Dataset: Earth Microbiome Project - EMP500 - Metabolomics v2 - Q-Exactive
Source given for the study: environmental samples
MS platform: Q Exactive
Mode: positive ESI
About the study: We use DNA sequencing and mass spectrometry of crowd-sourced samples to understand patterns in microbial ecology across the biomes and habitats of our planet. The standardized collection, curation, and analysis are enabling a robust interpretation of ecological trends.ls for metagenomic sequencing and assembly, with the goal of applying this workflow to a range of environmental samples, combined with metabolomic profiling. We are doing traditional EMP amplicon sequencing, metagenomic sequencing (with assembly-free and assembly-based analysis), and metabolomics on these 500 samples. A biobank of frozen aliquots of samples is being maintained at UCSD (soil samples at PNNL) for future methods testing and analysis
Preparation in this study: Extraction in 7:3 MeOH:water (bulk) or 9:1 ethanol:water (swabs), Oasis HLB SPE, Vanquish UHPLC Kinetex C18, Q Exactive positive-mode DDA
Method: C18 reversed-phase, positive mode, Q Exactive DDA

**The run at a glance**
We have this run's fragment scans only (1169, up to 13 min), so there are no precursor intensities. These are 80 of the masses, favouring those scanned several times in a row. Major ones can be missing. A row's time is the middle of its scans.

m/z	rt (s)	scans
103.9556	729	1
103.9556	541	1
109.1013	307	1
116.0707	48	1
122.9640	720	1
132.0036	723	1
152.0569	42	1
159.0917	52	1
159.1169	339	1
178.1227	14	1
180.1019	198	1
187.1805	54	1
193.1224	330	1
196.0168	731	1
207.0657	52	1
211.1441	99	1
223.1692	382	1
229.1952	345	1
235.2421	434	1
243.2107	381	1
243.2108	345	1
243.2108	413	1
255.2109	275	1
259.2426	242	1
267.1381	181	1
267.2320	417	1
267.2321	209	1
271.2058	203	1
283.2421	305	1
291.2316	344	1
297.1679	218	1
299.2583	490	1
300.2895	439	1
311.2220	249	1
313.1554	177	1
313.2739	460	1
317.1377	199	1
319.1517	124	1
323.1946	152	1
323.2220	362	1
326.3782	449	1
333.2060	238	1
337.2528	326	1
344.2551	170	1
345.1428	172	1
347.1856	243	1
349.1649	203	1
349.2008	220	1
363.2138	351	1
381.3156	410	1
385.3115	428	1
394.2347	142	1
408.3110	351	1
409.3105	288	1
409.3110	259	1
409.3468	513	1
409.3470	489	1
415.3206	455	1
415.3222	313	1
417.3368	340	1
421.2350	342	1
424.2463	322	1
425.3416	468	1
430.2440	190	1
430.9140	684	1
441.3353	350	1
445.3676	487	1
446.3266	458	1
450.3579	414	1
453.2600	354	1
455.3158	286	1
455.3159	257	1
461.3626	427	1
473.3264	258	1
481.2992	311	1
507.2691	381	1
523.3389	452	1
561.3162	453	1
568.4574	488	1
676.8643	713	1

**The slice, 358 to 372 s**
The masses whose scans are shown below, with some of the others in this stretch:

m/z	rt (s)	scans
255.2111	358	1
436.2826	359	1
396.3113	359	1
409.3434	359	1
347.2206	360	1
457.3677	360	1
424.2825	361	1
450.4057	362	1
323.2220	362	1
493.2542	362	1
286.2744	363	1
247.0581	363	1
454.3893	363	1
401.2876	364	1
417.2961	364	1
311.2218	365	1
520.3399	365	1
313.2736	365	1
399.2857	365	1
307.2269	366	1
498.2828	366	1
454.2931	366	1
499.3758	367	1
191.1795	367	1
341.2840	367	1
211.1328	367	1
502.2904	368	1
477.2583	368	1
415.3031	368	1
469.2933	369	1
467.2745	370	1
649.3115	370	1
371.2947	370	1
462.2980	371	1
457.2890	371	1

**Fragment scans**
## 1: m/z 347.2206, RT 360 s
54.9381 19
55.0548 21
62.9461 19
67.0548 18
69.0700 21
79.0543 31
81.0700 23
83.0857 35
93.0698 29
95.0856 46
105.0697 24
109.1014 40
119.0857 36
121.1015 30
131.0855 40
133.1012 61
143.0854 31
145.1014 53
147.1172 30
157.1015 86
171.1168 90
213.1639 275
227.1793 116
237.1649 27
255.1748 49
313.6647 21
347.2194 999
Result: Low-mass fragments fit 171.1168 C13H15+, 157.1015 C12H13+, 147.1172 C11H15+, 145.1014 C11H13+, 143.0854 C11H11+, 131.0855 C10H11+, 119.0857 C9H11+, 109.1014 C8H13+, 105.0697 C8H9+, 95.0856 C7H11+, 93.0698 C7H9+, 83.0857 C6H11+, 81.0700 C6H9+, 79.0543 C6H7+, 69.0700 C5H9+. No formula scored well. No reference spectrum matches.

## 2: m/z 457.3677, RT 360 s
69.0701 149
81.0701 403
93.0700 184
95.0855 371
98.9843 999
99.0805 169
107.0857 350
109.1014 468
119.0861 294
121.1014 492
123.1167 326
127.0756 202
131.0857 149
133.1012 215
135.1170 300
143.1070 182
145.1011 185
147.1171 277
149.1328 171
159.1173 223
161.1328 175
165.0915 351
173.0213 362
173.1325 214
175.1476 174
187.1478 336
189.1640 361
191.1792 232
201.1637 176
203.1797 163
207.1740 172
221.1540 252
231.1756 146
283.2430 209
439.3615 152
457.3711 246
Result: Ion C30H49O3+, likely [M+H]+ of C30H48O3; structure open. Confidence 0.85. Class: Prenol lipids.
Assigned peaks:
- 457.3711 C30H49O3+ (precursor)
- 283.2430 C21H31+ loss of C9H18O3
- 221.1540 C14H21O2+
- 207.1740 C14H23O+
- 203.1797 C15H23+
- 201.1637 C15H21+
- 191.1792 C14H23+
- 189.1640 C14H21+
- 187.1478 C14H19+
- 175.1476 C13H19+
- 173.1325 C13H17+
- 165.0915 C10H13O2+
- 161.1328 C12H17+
- 159.1173 C12H15+
- 149.1328 C11H17+
- 147.1171 C11H15+
- 145.1011 C11H13+
- 143.1070 C8H15O2+
- 131.0857 C10H11+
- 127.0756 C7H11O2+
- 123.1167 C9H15+
- 119.0861 C9H11+
- 109.1014 C8H13+
- 107.0857 C8H11+
- 99.0805 C6H11O+
- 95.0855 C7H11+
- 93.0700 C7H9+
- 81.0701 C6H9+
- 69.0701 C5H9+
Possible structures for C30H48O3 [M+H]+ (probability):
- Betulinic Acid, C=C(C)C1CCC2(C(=O)O)CCC3(C)C(CCC4C5(C)CCC(O)C(C)(C)C5CCC43C)C12, p=48%
- Oleanolic acid, CC1(C)CCC2(C(=O)O)CCC3(C)C(=CCC4C5(C)CCC(O)C(C)(C)C5CCC43C)C2C1, p=5%
- Katonic acid, CC1(C(=O)O)CCC2(C)CCC3(C)C(=CCC4C5(C)CCC(O)C(C)(C)C5CCC43C)C2C1, p=4%
- CC1(C)OC(=O)C23CCC1C2C1CCC2C4(C)CCC(O)C(C)(C)C4CCC2(C)C1(C)CC3, p=3%
- not listed, p=40%

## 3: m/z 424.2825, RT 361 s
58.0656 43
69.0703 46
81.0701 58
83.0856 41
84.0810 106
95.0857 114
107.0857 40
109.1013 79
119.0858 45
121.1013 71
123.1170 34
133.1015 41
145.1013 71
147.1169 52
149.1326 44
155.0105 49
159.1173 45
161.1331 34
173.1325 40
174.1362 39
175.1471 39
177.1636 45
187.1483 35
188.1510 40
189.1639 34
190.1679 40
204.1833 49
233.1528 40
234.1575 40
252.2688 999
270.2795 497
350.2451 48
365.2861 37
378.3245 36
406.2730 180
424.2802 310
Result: Tentatively the lipid LPE O-15:1 (C20H42NO6P, [M+H]+). Confidence 0.69.
Assigned peaks:
- 424.2802 C20H43NO6P+ (precursor)
- 406.2730 C20H41NO5P+ loss of H2O
- 350.2451 C17H37NO4P+ loss of C3H6O2
- 270.2795 C17H36NO+ loss of C3H7O5P
- 252.2688 C17H34N+ loss of C3H9O6P
- 177.1636 C13H21+
- 159.1173 C12H15+
- 155.0105 C3H8O5P+
- 149.1326 C11H17+
- 147.1169 C11H15+
- 145.1013 C11H13+
- 119.0858 C9H11+
- 109.1013 C8H13+
- 107.0857 C8H11+
- 95.0857 C7H11+
- 84.0810 C5H10N+
- 83.0856 C6H11+
- 81.0701 C6H9+
- 69.0703 C5H9+
- 58.0656 C3H8N+

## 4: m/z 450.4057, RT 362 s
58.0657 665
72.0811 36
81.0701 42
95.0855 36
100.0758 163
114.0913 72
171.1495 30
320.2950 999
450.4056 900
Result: Ion C27H52N3O2+, likely [M+H]+ of C27H51N3O2; structure open. Confidence 0.94.
Assigned peaks:
- 450.4056 C27H52N3O2+ (precursor)
- 320.2950 C21H38NO+ loss of C6H14N2O
- 114.0913 C6H12NO+
- 100.0758 C5H10NO+
- 81.0701 C6H9+
- 58.0657 C3H8N+

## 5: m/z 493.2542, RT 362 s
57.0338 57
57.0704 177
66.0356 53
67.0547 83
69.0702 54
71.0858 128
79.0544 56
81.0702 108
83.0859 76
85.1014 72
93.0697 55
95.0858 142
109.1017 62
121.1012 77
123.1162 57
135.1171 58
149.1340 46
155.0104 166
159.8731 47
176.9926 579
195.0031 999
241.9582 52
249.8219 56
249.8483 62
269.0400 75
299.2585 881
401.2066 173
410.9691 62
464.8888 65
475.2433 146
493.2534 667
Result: Probably LPG 15:0, C21H43O9P, as [M+Na]+. Confidence 0.90.
Assigned peaks:
- 493.2534 C21H43NaO9P+ (precursor)
- 475.2433 C21H41NaO8P+ loss of H2O
- 401.2066 C18H35NaO6P+ loss of C3H8O3
- 299.2585 C18H35O3+ loss of C3H8NaO6P
- 269.0400 C6H15NaO8P+
- 195.0031 C3H9NaO6P+
- 176.9926 C3H7NaO5P+
- 123.1162 C9H15+
- 109.1017 C8H13+
- 95.0858 C7H11+
- 93.0697 C7H9+
- 85.1014 C6H13+
- 83.0859 C6H11+
- 81.0702 C6H9+
- 79.0544 C6H7+
- 71.0858 C5H11+
- 69.0702 C5H9+
- 67.0547 C5H7+
- 57.0704 C4H9+
- 57.0338 C3H5O+

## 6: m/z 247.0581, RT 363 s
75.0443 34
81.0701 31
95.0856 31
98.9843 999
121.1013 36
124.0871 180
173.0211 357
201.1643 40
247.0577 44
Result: Tentatively glycero-3-phospho-(1'-glycerol), O=P(O)(OCC(O)CO)OCC(O)CO (C6H15O8P, [M+H]+). Confidence 0.70.
Assigned peaks:
- 247.0577 C6H16O8P+ (precursor)
- 173.0211 C3H10O6P+ loss of C3H6O2
- 98.9843 H4O4P+ loss of C6H12O4
Possible structures for C6H15O8P [M+H]+ (probability):
- glycero-3-phospho-(1'-glycerol), O=P(O)(OCC(O)CO)OCC(O)CO, p=70%
- O=P(O)(OCC(O)CO)OC(CO)CO, p=4%
- not listed, p=26%

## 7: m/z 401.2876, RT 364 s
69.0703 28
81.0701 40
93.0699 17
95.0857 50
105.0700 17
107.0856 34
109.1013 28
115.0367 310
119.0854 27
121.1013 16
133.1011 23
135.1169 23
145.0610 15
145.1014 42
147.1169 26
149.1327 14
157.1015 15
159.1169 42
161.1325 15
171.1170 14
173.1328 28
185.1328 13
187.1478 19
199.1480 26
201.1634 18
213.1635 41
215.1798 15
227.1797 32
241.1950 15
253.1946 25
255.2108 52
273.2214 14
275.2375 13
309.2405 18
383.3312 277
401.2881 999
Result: Ion C20H42NaO6+, likely [M+Na]+ of C20H42O6; structure open. A better scan would help confirm this. Confidence 0.80.
Assigned peaks:
- 401.2881 C20H42NaO6+ (precursor)
- 309.2405 C17H34NaO3+ loss of C3H8O3
- 275.2375 C19H31O+
- 273.2214 C19H29O+
- 215.1798 C16H23+
- 213.1635 C16H21+
- 201.1634 C15H21+
- 199.1480 C15H19+
- 187.1478 C14H19+
- 185.1328 C14H17+
- 173.1328 C13H17+
- 171.1170 C13H15+
- 161.1325 C12H17+
- 159.1169 C12H15+
- 157.1015 C12H13+
- 149.1327 C11H17+
- 147.1169 C11H15+
- 145.1014 C11H13+
- 119.0854 C9H11+
- 115.0367 C3H8NaO3+
- 109.1013 C8H13+
- 107.0856 C8H11+
- 105.0700 C8H9+
- 95.0857 C7H11+
- 93.0699 C7H9+
- 81.0701 C6H9+
- 69.0703 C5H9+

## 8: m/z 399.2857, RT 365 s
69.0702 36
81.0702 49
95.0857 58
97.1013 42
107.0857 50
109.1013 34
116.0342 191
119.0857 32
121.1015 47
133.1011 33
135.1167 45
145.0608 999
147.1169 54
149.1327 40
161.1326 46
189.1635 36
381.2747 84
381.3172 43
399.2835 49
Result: Tentative composition C24H40NaO3+. A better scan would help confirm this. Much of the strong signal is not assigned to this ion.

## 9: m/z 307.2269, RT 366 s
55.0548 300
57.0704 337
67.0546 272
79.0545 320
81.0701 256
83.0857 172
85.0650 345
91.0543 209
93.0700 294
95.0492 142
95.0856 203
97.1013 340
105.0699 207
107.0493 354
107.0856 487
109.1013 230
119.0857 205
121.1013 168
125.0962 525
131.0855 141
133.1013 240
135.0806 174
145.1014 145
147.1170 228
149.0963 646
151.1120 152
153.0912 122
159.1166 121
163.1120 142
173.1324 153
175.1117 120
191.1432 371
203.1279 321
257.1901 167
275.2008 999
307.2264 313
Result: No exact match. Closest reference: FA 18:4;O ([M+H]+ 293.2111), shifted by +14.0157 (+CH2). That gives C19H30O3 ([M+H]+). Most simply one more CH2 (methylated form or homolog), position undetermined. The link is tentative.
Assigned peaks:
- 307.2264 C19H31O3+ (precursor)
- 275.2008 C18H27O2+ loss of CH4O
- 257.1901 C18H25O+
- 191.1432 C13H19O+ loss of C6H12O2
- 173.1324 C13H17+ loss of C6H14O3
- 163.1120 C11H15O+ loss of C8H16O2
- 159.1166 C12H15+ loss of C7H16O3
- 151.1120 C10H15O+ loss of C9H16O2
- 149.0963 C10H13O+ loss of C9H18O2
- 147.1170 C11H15+ loss of C8H16O3
- 145.1014 C11H13+ loss of C8H18O3
- 135.0806 C9H11O+ loss of C10H20O2
- 131.0855 C10H11+ loss of C9H20O3
- 125.0962 C8H13O+ loss of C11H18O2
- 119.0857 C9H11+ loss of C10H20O3
- 109.1013 C8H13+ loss of C11H18O3
- 107.0856 C8H11+
- 107.0493 C7H7O+
- 105.0699 C8H9+
- 97.1013 C7H13+
- 95.0856 C7H11+
- 95.0492 C6H7O+
- 93.0700 C7H9+
- 91.0543 C7H7+
- 85.0650 C5H9O+
- 83.0857 C6H11+
- 81.0701 C6H9+
- 79.0545 C6H7+
- 67.0546 C5H7+
- 55.0548 C4H7+

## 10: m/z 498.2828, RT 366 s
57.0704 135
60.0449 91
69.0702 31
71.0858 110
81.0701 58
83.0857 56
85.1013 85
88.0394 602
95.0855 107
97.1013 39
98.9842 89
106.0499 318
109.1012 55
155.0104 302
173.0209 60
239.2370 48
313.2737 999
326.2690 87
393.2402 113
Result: Tentatively the lipid LPS 16:0 (C22H44NO9P, [M+H]+). Confidence 0.61.
Assigned peaks:
- 393.2402 C19H38O6P+ loss of C3H7NO3
- 326.2690 C19H36NO3+ loss of C3H9O6P
- 313.2737 C19H37O3+ loss of C3H8NO6P
- 239.2370 C16H31O+
- 173.0209 C3H10O6P+
- 155.0104 C3H8O5P+
- 109.1012 C8H13+
- 106.0499 C3H8NO3+
- 98.9842 H4O4P+
- 95.0855 C7H11+
- 88.0394 C3H6NO2+
- 85.1013 C6H13+
- 83.0857 C6H11+
- 81.0701 C6H9+
- 71.0858 C5H11+
- 60.0449 C2H6NO+
- 57.0704 C4H9+

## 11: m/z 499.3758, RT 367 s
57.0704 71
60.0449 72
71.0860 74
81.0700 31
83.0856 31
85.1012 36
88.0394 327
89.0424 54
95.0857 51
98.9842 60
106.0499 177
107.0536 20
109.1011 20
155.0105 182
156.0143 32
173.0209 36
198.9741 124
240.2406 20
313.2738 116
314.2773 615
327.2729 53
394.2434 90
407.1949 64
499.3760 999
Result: Low-mass fragments fit 106.0499 C3H8NO3+, 95.0857 C7H11+, 88.0394 C3H6NO2+, 85.1012 C6H13+, 71.0860 C5H11+, 60.0449 C2H6NO+, 57.0704 C4H9+. No formula scored well. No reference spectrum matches.

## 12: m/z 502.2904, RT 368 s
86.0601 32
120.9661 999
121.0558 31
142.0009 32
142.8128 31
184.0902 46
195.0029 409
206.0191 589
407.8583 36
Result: Ion C23H46NNaO7P+, likely [M+Na]+ of C23H46NO7P; structure open. Much of the strong signal is not assigned to this ion.

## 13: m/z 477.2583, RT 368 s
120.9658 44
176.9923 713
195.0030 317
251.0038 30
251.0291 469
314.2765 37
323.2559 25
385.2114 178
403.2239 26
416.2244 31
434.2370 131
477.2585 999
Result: Tentatively the lipid LPG O-15:1 (C21H43O8P, [M+Na]+). Confidence 0.59.
Assigned peaks:
- 477.2585 C21H43NaO8P+ (precursor)
- 385.2114 C18H35NaO5P+ loss of C3H8O3
- 251.0291 C6H13NaO7P+
- 195.0030 C3H9NaO6P+
- 176.9923 C3H7NaO5P+

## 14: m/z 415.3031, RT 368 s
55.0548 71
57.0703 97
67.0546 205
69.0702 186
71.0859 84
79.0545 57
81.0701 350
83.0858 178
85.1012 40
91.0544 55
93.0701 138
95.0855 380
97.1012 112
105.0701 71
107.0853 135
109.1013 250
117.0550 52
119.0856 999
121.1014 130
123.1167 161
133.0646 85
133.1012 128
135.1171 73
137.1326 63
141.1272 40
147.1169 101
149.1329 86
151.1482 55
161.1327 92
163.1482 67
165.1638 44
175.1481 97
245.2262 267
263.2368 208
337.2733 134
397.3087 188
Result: Low-mass fragments fit 163.1482 C12H19+, 161.1327 C12H17+, 151.1482 C11H19+, 149.1329 C11H17+, 147.1169 C11H15+, 137.1326 C10H17+, 133.0646 C9H9O+, 123.1167 C9H15+, 119.0856 C9H11+, 117.0550 C5H9O3+, 109.1013 C8H13+, 107.0853 C8H11+, 105.0701 C8H9+, 97.1012 C7H13+, 95.0855 C7H11+, 93.0701 C7H9+, 91.0544 C7H7+, 83.0858 C6H11+, 81.0701 C6H9+, 79.0545 C6H7+, 71.0859 C5H11+, 69.0702 C5H9+, 67.0546 C5H7+, 57.0703 C4H9+, 55.0548 C4H7+. No formula scored well. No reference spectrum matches.

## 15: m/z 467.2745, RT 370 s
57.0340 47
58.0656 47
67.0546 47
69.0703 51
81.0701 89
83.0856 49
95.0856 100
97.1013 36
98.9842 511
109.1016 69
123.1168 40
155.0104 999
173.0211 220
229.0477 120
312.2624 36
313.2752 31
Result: Low-mass fragments fit 109.1016 C8H13+, 95.0856 C7H11+, 81.0701 C6H9+, 69.0703 C5H9+. No formula scored well. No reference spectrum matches.

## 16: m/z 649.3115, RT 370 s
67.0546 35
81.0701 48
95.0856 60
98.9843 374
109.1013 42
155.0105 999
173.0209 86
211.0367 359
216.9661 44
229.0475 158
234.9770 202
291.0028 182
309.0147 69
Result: Tentative composition C27H55O13P2+. Confidence 0.61.
Assigned peaks:
- 291.0028 C6H13O9P2+
- 234.9770 C3H9O8P2+
- 229.0475 C6H14O7P+
- 216.9661 C3H7O7P2+
- 211.0367 C6H12O6P+
- 173.0209 C3H10O6P+
- 155.0105 C3H8O5P+
- 109.1013 C8H13+
- 98.9843 H4O4P+
- 95.0856 C7H11+
- 81.0701 C6H9+

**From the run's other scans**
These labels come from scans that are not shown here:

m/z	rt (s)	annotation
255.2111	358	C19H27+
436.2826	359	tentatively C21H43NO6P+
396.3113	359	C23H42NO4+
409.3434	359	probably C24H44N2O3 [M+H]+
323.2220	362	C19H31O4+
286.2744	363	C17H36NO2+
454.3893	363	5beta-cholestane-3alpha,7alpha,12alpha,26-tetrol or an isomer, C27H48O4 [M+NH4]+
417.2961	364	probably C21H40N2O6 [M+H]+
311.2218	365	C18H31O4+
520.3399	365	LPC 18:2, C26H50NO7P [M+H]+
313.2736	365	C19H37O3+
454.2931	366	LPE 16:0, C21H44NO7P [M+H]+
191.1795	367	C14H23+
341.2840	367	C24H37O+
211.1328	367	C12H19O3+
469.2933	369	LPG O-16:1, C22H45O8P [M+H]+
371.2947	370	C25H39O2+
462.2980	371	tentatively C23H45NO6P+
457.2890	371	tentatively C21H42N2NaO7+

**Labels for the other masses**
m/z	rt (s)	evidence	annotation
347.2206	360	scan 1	no label
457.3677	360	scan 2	probably C30H48O3 [M+H]+
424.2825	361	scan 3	tentatively LPE O-15:1, C20H42NO6P [M+H]+
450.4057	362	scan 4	probably C27H51N3O2 [M+H]+
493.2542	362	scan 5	likely LPG 15:0, C21H43O9P [M+Na]+
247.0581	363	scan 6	tentatively glycero-3-phospho-(1'-glycerol), C6H15O8P [M+H]+
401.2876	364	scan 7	probably C20H42O6 [M+Na]+
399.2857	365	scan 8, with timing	tentatively C24H40NaO3+ (the spectrum may be mixed), though it may just be [M+H-H2O]+ of the molecule that gives 417.2961 (C21H40N2O6)
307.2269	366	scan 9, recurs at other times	probably C19H30O3 [M+H]+ (perhaps background, or a peak's tail)
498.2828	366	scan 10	tentatively LPS 16:0, C22H44NO9P [M+H]+
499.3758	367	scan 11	no label
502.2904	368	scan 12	probably C23H46NO7P [M+Na]+ (the spectrum may be mixed)
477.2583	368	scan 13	tentatively LPG O-15:1, C21H43O8P [M+Na]+
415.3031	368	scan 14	no label
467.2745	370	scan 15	no label
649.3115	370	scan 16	tentatively C27H55O13P2+